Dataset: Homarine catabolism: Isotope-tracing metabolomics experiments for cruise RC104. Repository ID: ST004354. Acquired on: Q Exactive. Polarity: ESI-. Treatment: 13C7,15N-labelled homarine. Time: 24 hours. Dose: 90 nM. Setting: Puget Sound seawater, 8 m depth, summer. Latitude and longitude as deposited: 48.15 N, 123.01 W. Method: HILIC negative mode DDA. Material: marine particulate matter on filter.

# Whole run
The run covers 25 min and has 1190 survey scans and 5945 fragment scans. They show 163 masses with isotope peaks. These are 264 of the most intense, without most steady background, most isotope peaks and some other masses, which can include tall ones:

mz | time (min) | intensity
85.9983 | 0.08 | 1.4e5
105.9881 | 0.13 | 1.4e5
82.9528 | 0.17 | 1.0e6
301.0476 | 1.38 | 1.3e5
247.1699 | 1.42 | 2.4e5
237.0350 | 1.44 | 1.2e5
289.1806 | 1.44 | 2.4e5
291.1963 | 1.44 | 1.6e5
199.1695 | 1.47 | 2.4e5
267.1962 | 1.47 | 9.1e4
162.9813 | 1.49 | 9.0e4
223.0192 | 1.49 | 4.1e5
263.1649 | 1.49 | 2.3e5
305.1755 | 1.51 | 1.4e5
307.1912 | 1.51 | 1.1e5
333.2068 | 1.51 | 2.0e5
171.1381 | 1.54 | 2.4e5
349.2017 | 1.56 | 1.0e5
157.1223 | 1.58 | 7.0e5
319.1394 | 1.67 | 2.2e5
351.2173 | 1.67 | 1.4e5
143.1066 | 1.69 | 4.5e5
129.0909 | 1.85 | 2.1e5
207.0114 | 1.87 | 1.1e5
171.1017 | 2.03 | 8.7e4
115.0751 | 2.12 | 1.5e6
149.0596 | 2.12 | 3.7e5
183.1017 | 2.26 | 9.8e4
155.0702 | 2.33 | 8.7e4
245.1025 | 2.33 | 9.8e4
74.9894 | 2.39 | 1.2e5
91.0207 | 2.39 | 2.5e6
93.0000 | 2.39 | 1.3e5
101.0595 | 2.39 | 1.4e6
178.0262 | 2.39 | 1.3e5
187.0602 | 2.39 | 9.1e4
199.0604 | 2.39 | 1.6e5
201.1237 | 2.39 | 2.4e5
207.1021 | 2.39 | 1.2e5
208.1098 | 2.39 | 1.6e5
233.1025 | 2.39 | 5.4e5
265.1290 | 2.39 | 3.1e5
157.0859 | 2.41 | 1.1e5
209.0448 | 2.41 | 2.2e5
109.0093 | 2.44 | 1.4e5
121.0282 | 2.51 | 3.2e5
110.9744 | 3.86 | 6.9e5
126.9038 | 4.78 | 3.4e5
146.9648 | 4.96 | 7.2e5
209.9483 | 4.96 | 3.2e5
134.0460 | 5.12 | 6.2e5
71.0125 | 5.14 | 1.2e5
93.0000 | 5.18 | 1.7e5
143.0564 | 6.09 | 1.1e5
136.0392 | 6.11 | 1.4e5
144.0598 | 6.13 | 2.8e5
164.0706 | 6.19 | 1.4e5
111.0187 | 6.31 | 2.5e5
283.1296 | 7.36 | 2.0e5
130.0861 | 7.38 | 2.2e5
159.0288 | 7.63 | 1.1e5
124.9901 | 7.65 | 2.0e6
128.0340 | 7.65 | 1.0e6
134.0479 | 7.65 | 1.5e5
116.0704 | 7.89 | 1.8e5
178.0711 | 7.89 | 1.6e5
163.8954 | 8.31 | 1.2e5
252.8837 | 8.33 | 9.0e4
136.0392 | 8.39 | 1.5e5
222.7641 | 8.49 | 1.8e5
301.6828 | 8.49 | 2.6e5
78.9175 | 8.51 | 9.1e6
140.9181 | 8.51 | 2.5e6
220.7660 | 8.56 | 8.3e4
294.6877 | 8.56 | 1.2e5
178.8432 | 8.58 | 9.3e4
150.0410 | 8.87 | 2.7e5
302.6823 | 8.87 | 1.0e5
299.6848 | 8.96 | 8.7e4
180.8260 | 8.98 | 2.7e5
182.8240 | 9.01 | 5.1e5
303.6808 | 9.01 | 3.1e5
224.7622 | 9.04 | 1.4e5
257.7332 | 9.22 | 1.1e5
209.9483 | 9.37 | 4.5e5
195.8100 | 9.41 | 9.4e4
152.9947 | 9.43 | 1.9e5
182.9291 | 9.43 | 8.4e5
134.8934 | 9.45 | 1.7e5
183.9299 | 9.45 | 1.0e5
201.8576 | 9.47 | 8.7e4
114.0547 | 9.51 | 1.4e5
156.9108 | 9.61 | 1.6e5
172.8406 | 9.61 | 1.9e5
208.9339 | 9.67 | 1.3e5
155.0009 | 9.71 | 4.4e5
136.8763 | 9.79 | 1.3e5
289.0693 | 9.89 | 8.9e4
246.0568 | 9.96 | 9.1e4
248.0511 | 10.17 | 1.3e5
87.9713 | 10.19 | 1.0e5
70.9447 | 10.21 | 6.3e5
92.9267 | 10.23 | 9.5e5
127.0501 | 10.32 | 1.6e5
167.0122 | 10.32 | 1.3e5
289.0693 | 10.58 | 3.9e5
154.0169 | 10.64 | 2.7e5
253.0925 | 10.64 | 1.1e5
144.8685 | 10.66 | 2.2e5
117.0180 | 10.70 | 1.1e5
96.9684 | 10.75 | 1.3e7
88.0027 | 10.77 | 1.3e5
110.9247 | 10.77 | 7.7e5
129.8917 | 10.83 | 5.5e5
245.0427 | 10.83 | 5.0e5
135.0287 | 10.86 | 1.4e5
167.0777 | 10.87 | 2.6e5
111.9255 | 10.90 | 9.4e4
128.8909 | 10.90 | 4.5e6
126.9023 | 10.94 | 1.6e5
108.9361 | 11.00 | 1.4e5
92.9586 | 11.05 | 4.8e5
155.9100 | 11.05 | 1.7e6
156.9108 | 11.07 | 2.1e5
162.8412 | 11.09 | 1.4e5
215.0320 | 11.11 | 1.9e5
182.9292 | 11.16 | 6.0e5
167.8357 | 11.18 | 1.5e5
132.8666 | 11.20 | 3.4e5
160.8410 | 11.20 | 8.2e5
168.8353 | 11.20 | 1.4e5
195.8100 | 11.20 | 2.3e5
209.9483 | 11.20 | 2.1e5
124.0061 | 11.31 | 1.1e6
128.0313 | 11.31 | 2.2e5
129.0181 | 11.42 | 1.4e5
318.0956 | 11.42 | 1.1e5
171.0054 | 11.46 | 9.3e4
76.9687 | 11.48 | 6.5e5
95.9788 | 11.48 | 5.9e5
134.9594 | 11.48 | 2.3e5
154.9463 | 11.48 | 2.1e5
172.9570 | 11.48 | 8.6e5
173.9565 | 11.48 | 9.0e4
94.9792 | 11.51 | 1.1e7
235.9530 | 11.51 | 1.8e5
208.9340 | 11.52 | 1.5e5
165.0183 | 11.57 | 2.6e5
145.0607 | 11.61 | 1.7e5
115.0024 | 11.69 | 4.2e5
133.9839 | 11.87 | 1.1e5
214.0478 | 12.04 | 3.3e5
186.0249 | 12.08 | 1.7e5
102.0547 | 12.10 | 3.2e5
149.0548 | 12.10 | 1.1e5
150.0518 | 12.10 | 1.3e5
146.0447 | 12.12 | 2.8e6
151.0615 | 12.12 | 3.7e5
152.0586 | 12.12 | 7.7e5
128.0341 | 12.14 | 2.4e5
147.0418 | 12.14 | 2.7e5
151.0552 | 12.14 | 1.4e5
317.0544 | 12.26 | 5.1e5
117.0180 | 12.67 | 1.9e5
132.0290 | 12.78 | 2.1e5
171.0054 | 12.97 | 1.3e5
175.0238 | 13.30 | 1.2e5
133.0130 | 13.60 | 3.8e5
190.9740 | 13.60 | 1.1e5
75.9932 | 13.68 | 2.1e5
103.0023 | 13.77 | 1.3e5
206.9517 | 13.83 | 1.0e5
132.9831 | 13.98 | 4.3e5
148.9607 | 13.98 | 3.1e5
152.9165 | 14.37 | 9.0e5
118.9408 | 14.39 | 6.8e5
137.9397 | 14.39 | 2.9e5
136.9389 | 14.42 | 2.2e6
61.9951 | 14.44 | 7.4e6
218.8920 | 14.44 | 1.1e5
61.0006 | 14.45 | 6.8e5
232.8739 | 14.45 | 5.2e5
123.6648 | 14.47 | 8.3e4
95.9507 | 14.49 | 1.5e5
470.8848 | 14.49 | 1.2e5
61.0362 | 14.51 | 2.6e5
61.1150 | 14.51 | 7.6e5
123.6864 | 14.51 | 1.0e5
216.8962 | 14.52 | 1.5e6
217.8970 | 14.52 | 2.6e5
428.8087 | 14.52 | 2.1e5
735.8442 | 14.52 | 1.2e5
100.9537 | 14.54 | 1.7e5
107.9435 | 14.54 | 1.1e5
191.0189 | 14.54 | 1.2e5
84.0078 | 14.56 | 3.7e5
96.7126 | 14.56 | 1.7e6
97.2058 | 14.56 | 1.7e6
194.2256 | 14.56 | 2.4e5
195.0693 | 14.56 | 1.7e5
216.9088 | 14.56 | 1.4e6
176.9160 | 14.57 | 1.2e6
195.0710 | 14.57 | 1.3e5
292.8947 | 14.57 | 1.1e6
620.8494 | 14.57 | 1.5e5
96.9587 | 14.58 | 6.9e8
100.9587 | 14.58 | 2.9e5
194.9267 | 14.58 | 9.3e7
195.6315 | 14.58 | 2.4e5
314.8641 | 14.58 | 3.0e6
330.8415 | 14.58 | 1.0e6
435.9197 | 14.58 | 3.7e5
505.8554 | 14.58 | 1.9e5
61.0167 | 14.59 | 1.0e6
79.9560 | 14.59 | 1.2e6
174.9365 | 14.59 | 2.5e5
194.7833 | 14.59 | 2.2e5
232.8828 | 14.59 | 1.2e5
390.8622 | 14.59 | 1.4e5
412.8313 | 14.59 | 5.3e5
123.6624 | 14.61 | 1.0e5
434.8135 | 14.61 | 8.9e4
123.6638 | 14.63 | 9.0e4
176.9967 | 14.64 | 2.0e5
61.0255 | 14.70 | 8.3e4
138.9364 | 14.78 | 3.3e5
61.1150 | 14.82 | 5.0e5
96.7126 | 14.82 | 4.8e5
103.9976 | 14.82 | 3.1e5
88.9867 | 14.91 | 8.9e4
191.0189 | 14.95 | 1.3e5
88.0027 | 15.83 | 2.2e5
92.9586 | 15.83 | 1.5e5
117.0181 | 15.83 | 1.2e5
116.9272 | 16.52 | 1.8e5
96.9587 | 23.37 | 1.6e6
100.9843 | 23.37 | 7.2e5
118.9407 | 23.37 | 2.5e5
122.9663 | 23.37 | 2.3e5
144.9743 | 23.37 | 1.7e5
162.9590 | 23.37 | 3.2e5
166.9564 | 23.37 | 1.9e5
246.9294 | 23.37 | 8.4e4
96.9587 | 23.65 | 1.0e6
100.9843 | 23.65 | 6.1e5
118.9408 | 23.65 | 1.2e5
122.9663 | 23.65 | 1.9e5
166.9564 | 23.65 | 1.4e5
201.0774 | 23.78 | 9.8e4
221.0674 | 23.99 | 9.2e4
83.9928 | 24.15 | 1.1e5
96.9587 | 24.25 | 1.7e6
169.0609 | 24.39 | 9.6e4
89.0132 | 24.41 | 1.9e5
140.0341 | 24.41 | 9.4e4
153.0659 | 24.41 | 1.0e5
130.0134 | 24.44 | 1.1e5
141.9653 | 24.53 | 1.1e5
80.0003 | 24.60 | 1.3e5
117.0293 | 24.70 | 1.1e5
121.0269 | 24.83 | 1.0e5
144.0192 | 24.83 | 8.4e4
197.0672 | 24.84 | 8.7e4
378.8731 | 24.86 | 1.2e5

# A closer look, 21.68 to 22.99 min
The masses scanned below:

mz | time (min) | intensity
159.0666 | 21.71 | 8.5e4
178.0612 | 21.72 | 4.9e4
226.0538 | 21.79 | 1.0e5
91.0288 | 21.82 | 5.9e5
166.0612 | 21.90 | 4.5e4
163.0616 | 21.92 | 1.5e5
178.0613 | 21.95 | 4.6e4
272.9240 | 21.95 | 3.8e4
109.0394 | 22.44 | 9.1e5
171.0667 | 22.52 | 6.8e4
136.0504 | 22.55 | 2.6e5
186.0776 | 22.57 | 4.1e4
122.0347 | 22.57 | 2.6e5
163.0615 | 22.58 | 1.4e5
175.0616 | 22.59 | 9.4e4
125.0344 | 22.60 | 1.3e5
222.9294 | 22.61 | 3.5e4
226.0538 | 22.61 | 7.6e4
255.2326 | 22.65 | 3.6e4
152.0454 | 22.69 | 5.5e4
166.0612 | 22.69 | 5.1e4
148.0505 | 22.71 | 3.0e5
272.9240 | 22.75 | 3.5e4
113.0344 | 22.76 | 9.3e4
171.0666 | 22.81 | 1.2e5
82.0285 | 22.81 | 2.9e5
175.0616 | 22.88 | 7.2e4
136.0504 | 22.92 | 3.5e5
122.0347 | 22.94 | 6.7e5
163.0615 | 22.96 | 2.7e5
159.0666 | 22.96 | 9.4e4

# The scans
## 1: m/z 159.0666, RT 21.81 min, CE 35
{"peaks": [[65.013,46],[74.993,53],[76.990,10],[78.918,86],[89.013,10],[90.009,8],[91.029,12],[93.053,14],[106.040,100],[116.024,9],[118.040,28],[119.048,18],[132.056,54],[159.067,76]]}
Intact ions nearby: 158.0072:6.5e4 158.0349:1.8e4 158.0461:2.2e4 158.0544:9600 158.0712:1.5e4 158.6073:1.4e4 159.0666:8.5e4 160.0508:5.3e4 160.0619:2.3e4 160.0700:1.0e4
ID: Best ion formula, uncertain: C8H7N4-. The call may need more than this one scan.

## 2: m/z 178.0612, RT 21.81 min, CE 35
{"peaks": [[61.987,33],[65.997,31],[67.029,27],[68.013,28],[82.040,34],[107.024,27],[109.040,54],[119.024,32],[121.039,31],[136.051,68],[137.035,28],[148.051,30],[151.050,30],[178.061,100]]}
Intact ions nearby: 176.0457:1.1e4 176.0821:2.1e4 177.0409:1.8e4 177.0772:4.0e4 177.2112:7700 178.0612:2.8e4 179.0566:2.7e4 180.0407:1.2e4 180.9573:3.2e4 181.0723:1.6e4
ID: Best ion formula, uncertain: C8H8N3O2-. This scan alone may not settle the call.

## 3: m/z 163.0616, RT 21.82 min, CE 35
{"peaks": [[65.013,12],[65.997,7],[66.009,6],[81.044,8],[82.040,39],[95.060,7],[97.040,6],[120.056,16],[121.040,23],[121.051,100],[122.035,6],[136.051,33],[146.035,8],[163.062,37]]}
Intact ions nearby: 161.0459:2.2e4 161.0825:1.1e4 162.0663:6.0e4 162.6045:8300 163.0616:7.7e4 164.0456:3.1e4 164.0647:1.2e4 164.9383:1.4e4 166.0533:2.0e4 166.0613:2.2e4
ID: Best ion formula, uncertain: C7H7N4O-. The call may need more than this one scan.

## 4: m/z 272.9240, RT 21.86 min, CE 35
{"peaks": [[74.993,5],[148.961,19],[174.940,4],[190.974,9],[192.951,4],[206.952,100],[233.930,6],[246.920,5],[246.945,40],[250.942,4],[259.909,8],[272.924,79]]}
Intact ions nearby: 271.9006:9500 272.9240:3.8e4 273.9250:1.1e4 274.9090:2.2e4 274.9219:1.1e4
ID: Likely inorganic or metal-containing ion. Confidence 0.80.

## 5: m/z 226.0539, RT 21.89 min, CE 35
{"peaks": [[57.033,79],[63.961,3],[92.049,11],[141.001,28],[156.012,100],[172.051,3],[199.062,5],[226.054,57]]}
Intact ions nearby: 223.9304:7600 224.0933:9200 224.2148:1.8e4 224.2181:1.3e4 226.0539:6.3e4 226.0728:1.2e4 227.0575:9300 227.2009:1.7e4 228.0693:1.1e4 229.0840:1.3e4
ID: Best ion formula, uncertain: C10H12NO3S-. The call may need more than this one scan.

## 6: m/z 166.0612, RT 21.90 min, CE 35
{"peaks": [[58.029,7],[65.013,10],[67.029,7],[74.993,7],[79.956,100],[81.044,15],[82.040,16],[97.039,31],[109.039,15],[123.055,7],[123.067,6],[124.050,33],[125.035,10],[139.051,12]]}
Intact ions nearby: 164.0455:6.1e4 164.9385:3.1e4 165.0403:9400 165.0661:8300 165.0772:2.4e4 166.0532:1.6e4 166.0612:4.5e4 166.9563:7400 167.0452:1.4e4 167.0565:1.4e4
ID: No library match. No formula scored well. Neutral losses: HCN to 139.051, C2H2O to 124.050.

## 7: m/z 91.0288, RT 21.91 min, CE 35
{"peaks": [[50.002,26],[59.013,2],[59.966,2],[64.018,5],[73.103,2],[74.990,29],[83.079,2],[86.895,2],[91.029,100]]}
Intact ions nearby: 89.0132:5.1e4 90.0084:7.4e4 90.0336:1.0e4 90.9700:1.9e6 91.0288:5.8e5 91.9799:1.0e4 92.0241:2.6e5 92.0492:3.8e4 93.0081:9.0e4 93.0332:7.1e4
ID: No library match. No formula scored well. The spectrum may be mixed.

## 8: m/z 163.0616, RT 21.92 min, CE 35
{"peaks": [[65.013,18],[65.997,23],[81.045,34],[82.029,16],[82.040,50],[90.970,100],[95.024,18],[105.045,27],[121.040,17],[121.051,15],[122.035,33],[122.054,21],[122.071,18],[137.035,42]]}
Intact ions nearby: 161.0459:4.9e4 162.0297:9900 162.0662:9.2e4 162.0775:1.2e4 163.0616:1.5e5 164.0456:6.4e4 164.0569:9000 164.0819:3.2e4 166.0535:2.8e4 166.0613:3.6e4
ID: Best ion formula, uncertain: C7H7N4O-. The call may need more than this one scan.

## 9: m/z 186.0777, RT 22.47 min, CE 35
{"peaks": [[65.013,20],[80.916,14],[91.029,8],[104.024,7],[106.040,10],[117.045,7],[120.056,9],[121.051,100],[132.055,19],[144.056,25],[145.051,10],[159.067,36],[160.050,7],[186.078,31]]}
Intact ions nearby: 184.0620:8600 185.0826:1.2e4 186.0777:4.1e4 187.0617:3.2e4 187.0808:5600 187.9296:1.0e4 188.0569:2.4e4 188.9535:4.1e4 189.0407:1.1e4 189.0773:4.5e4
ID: Composition C9H8N5-; not identified further. This scan alone may not settle the call.

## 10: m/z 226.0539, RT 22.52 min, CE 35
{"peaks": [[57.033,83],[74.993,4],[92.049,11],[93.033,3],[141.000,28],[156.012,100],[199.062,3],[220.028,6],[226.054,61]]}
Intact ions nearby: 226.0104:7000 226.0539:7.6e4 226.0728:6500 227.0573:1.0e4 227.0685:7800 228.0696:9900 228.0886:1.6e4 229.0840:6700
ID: Best ion formula, uncertain: C10H12NO3S-. The call may need more than this one scan.

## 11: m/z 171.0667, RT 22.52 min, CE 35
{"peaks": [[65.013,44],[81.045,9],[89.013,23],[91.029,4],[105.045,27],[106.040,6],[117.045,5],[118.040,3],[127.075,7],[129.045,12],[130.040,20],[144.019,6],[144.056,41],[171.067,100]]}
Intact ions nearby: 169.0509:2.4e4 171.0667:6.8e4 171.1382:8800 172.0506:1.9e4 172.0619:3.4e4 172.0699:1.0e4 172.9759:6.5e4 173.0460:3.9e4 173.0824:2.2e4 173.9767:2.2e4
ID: Best ion formula, uncertain: C9H7N4-. The call may need more than this one scan.

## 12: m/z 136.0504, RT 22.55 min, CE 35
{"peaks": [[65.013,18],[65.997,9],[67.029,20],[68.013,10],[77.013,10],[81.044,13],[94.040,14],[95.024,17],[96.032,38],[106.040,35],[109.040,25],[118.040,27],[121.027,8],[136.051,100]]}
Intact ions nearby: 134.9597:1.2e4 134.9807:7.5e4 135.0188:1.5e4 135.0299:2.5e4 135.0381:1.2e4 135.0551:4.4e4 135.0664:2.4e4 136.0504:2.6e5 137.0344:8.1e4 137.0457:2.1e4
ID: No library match. No formula scored well. Neutral losses: H2O to 118.040, HCN to 109.040, CH2O to 106.040, C2H2O to 94.040.

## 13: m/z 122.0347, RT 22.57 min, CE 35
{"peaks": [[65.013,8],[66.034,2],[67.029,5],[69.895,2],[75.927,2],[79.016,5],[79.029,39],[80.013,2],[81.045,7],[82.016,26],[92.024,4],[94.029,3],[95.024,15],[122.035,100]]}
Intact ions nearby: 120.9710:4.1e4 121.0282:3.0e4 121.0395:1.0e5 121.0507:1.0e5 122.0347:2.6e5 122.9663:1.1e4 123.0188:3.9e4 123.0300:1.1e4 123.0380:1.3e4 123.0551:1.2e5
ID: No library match. No formula scored well. Neutral losses: HCN to 95.024, CH2O to 92.024, HNCO to 79.029.

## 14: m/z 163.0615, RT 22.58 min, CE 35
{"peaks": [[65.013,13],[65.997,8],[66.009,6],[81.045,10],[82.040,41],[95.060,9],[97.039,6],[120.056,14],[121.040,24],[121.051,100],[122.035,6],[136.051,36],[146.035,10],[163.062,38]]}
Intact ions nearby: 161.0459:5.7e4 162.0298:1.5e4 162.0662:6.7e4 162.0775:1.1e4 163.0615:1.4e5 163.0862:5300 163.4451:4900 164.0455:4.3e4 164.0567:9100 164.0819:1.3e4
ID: Best ion formula, uncertain: C7H7N4O-. The call may need more than this one scan.

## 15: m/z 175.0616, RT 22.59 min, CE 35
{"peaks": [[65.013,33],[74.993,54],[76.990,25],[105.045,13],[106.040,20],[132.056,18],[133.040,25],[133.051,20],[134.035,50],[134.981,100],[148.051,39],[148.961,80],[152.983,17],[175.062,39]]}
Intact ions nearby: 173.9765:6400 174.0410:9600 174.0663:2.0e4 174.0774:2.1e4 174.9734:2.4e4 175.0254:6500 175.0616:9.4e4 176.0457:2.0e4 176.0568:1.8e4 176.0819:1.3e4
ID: Best ion formula, uncertain: C7H11O5-. Much of the strong signal is not assigned to this ion.

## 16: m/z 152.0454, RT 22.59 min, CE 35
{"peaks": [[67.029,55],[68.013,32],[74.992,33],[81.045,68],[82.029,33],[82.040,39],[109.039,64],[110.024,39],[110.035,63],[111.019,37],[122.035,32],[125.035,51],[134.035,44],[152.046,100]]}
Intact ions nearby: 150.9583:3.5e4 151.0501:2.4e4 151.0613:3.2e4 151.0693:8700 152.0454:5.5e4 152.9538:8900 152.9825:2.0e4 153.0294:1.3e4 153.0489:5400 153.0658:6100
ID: Best ion formula, uncertain: C6H6N3O2-.

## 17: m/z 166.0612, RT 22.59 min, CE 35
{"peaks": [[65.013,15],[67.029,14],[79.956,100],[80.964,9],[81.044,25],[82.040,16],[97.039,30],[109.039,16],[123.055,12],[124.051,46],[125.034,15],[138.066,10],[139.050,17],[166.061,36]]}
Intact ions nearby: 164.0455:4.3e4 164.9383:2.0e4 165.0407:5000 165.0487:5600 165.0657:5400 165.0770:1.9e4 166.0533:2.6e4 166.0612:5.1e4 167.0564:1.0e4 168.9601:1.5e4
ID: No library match. No formula scored well. Neutral losses: HCN to 139.050, CO to 138.066, C2H2O to 124.051, HNCO to 123.055.

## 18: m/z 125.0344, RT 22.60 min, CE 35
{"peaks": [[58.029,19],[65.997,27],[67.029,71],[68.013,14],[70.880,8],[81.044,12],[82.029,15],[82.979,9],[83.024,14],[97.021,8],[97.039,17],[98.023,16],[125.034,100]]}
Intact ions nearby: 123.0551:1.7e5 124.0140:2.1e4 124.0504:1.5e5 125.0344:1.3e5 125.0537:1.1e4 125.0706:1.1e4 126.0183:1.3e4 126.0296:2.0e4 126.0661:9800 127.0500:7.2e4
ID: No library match. No formula scored well. Neutral losses: HCN to 98.023, CO to 97.039, C2H2O to 83.024, HNCO to 82.029.

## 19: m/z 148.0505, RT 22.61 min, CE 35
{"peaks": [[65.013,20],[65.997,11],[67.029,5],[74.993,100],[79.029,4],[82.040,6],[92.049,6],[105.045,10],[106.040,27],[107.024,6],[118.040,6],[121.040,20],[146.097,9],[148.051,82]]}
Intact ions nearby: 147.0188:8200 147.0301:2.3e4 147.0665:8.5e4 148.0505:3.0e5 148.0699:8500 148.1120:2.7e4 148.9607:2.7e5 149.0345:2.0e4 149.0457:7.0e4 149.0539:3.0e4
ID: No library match. No formula scored well. Neutral losses: HCN to 121.040, C2H2O to 106.040, HNCO to 105.045.

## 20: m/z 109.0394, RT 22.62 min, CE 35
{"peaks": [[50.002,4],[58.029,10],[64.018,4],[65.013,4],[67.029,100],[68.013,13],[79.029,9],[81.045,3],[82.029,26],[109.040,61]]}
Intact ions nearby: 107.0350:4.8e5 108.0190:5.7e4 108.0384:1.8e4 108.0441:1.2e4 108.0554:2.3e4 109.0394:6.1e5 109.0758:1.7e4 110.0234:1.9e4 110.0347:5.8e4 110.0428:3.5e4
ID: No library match. No formula scored well. Neutral losses: HCN to 82.029, C2H2O to 67.029.

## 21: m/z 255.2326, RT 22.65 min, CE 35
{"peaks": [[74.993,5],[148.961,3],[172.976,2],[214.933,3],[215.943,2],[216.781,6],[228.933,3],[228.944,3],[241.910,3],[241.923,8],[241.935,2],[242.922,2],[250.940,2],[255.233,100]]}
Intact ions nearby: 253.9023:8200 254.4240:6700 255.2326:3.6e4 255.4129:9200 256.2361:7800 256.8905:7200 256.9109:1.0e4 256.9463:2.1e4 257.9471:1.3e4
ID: Best ion formula, uncertain: C16H31O2-. This scan alone may not settle the call.

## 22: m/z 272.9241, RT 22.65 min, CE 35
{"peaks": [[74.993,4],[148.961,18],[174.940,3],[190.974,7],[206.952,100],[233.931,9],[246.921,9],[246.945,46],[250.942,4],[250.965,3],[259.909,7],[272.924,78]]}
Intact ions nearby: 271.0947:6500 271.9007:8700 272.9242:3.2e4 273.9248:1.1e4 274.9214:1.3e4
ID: Likely inorganic or metal-containing ion. Confidence 0.80.

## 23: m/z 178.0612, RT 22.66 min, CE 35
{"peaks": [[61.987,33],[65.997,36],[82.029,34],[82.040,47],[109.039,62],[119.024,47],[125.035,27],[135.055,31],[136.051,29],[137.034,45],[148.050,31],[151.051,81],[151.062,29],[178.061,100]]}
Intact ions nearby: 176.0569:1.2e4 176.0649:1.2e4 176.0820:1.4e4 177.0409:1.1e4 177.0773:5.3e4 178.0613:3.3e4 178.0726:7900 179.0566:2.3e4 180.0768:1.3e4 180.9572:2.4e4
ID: Best ion formula, uncertain: C8H8N3O2-. This scan alone may not settle the call.

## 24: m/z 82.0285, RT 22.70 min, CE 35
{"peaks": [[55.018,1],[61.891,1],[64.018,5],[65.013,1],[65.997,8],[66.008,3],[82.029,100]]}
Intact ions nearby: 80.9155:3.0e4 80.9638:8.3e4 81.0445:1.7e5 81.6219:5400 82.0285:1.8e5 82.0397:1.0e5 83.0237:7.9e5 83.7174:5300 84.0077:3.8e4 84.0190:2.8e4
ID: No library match. No formula scored well. Neutral losses: H2O to 64.018, HCN to 55.018.

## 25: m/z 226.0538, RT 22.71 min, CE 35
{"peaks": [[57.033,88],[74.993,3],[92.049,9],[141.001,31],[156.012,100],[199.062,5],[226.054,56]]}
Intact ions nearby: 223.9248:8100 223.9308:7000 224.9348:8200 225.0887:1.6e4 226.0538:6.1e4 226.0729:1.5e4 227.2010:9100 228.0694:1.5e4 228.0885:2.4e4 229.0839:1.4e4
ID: Best ion formula, uncertain: C10H12NO3S-. The call may need more than this one scan.

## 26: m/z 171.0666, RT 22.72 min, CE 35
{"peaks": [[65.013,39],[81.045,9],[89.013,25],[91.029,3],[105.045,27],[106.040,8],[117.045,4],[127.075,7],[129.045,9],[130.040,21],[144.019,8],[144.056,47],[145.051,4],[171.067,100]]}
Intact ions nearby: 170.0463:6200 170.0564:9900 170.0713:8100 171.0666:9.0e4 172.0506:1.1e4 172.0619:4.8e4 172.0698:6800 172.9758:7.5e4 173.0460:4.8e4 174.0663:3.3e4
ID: Best ion formula, uncertain: C9H7N4-. The call may need more than this one scan.

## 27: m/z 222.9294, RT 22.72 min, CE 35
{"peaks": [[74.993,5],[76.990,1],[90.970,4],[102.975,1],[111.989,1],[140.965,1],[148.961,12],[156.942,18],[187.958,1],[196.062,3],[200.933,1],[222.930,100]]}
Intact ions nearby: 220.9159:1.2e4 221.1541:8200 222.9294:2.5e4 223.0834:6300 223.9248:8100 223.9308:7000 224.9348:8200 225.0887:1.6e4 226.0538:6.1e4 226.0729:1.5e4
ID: Likely inorganic or metal-containing ion. Confidence 0.80.

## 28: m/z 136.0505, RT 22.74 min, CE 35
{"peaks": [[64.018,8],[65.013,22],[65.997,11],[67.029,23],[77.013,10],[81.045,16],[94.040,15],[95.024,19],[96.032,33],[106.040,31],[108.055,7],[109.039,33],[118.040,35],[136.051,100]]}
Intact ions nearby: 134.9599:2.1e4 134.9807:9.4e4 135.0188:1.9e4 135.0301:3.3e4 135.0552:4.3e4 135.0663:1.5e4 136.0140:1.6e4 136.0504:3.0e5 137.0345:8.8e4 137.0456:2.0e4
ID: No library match. No formula scored well. Neutral losses: H2O to 118.040, HCN to 109.039, CH2O to 106.040, C2H2O to 94.040.

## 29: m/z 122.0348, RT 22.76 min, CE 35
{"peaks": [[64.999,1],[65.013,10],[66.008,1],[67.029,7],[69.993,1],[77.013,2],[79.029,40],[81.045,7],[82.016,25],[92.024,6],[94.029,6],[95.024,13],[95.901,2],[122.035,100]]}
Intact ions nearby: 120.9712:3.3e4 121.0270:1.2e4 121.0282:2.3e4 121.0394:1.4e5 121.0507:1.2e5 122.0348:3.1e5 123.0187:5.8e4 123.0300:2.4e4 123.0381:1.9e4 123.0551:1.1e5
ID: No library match. No formula scored well. Neutral losses: HCN to 95.024, CH2O to 92.024, HNCO to 79.029.

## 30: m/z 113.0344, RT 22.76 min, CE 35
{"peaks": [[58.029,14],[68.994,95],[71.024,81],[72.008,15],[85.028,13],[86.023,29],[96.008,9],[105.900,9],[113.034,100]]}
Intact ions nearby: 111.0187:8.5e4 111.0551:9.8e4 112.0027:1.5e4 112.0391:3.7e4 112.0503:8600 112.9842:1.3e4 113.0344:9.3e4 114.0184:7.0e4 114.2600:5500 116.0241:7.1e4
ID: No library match. No formula scored well. Neutral losses: HCN to 86.023, C2H2O to 71.024.

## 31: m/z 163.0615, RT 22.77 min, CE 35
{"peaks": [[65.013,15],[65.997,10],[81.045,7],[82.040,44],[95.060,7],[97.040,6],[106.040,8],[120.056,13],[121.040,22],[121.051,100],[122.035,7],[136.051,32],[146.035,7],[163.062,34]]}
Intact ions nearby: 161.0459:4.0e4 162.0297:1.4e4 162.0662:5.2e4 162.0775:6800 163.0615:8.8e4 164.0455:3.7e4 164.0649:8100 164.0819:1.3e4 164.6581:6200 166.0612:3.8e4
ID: Best ion formula, uncertain: C7H7N4O-. The call may need more than this one scan.

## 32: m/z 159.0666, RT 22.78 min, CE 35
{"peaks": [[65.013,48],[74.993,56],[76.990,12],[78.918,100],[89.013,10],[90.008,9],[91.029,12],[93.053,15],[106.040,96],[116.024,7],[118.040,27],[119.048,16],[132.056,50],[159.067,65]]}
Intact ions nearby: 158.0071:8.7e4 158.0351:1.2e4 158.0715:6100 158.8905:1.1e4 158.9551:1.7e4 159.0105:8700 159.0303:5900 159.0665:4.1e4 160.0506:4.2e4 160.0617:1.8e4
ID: Best ion formula, uncertain: C8H7N4-. This scan alone may not settle the call. The spectrum may be mixed.

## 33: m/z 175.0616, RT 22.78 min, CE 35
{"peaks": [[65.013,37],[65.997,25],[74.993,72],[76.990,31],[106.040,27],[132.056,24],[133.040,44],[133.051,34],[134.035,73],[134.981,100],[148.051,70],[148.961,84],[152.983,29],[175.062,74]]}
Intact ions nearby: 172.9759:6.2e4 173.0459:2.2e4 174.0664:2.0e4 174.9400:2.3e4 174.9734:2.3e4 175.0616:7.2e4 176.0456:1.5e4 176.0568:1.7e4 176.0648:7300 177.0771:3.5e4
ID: Best ion formula, uncertain: C7H11O5-. Much of the strong signal is not assigned to this ion.

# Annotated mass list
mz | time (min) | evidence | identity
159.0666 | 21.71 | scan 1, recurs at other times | tentatively C8H7N4- (perhaps background, or a peak's tail)
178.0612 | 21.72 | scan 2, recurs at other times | tentatively C8H8N3O2- (perhaps background, or a peak's tail)
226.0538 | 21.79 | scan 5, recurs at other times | tentatively C10H12NO3S- (perhaps background, or a peak's tail)
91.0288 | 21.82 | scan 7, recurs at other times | not assigned (perhaps background, or a peak's tail)
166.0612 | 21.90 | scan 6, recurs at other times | not assigned (perhaps background, or a peak's tail)
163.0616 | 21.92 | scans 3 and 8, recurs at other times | tentatively C7H7N4O- (perhaps background, or a peak's tail)
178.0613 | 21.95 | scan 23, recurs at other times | tentatively C8H8N3O2- (perhaps background, or a peak's tail)
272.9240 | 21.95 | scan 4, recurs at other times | probably an inorganic or metal-containing ion (perhaps background, or a peak's tail)
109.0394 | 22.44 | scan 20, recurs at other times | not assigned (perhaps background, or a peak's tail)
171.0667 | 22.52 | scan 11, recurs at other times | tentatively C9H7N4- (perhaps background, or a peak's tail)
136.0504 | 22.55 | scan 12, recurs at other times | not assigned (perhaps background, or a peak's tail)
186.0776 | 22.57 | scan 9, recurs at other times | probably C9H8N5- (perhaps background, or a peak's tail)
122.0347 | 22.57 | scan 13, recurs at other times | not assigned (perhaps background, or a peak's tail)
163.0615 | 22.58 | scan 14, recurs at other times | tentatively C7H7N4O- (perhaps background, or a peak's tail)
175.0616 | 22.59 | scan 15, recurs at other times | tentatively C7H11O5- (the spectrum may be mixed) (perhaps background, or a peak's tail)
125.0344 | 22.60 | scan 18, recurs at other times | not assigned (perhaps background, or a peak's tail)
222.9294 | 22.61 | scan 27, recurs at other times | probably an inorganic or metal-containing ion (perhaps background, or a peak's tail)
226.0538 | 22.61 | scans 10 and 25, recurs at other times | tentatively C10H12NO3S- (perhaps background, or a peak's tail)
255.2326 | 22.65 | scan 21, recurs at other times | tentatively C16H31O2- (perhaps background, or a peak's tail)
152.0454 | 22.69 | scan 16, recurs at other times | tentatively C6H6N3O2- (perhaps background, or a peak's tail)
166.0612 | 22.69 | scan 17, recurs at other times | not assigned (perhaps background, or a peak's tail)
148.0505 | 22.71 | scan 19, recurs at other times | not assigned (perhaps background, or a peak's tail)
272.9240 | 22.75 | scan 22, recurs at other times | probably an inorganic or metal-containing ion (perhaps background, or a peak's tail)
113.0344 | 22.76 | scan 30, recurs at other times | not assigned (perhaps background, or a peak's tail)
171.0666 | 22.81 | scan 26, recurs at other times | tentatively C9H7N4- (perhaps background, or a peak's tail)
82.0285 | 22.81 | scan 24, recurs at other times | not assigned (perhaps background, or a peak's tail)
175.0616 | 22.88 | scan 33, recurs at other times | tentatively C7H11O5- (the spectrum may be mixed) (perhaps background, or a peak's tail)
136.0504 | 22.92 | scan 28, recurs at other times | not assigned (perhaps background, or a peak's tail)
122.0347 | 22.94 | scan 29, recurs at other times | not assigned (perhaps background, or a peak's tail)
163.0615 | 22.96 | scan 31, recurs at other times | tentatively C7H7N4O- (perhaps background, or a peak's tail)
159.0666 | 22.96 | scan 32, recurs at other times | tentatively C8H7N4- (the spectrum may be mixed) (perhaps background, or a peak's tail)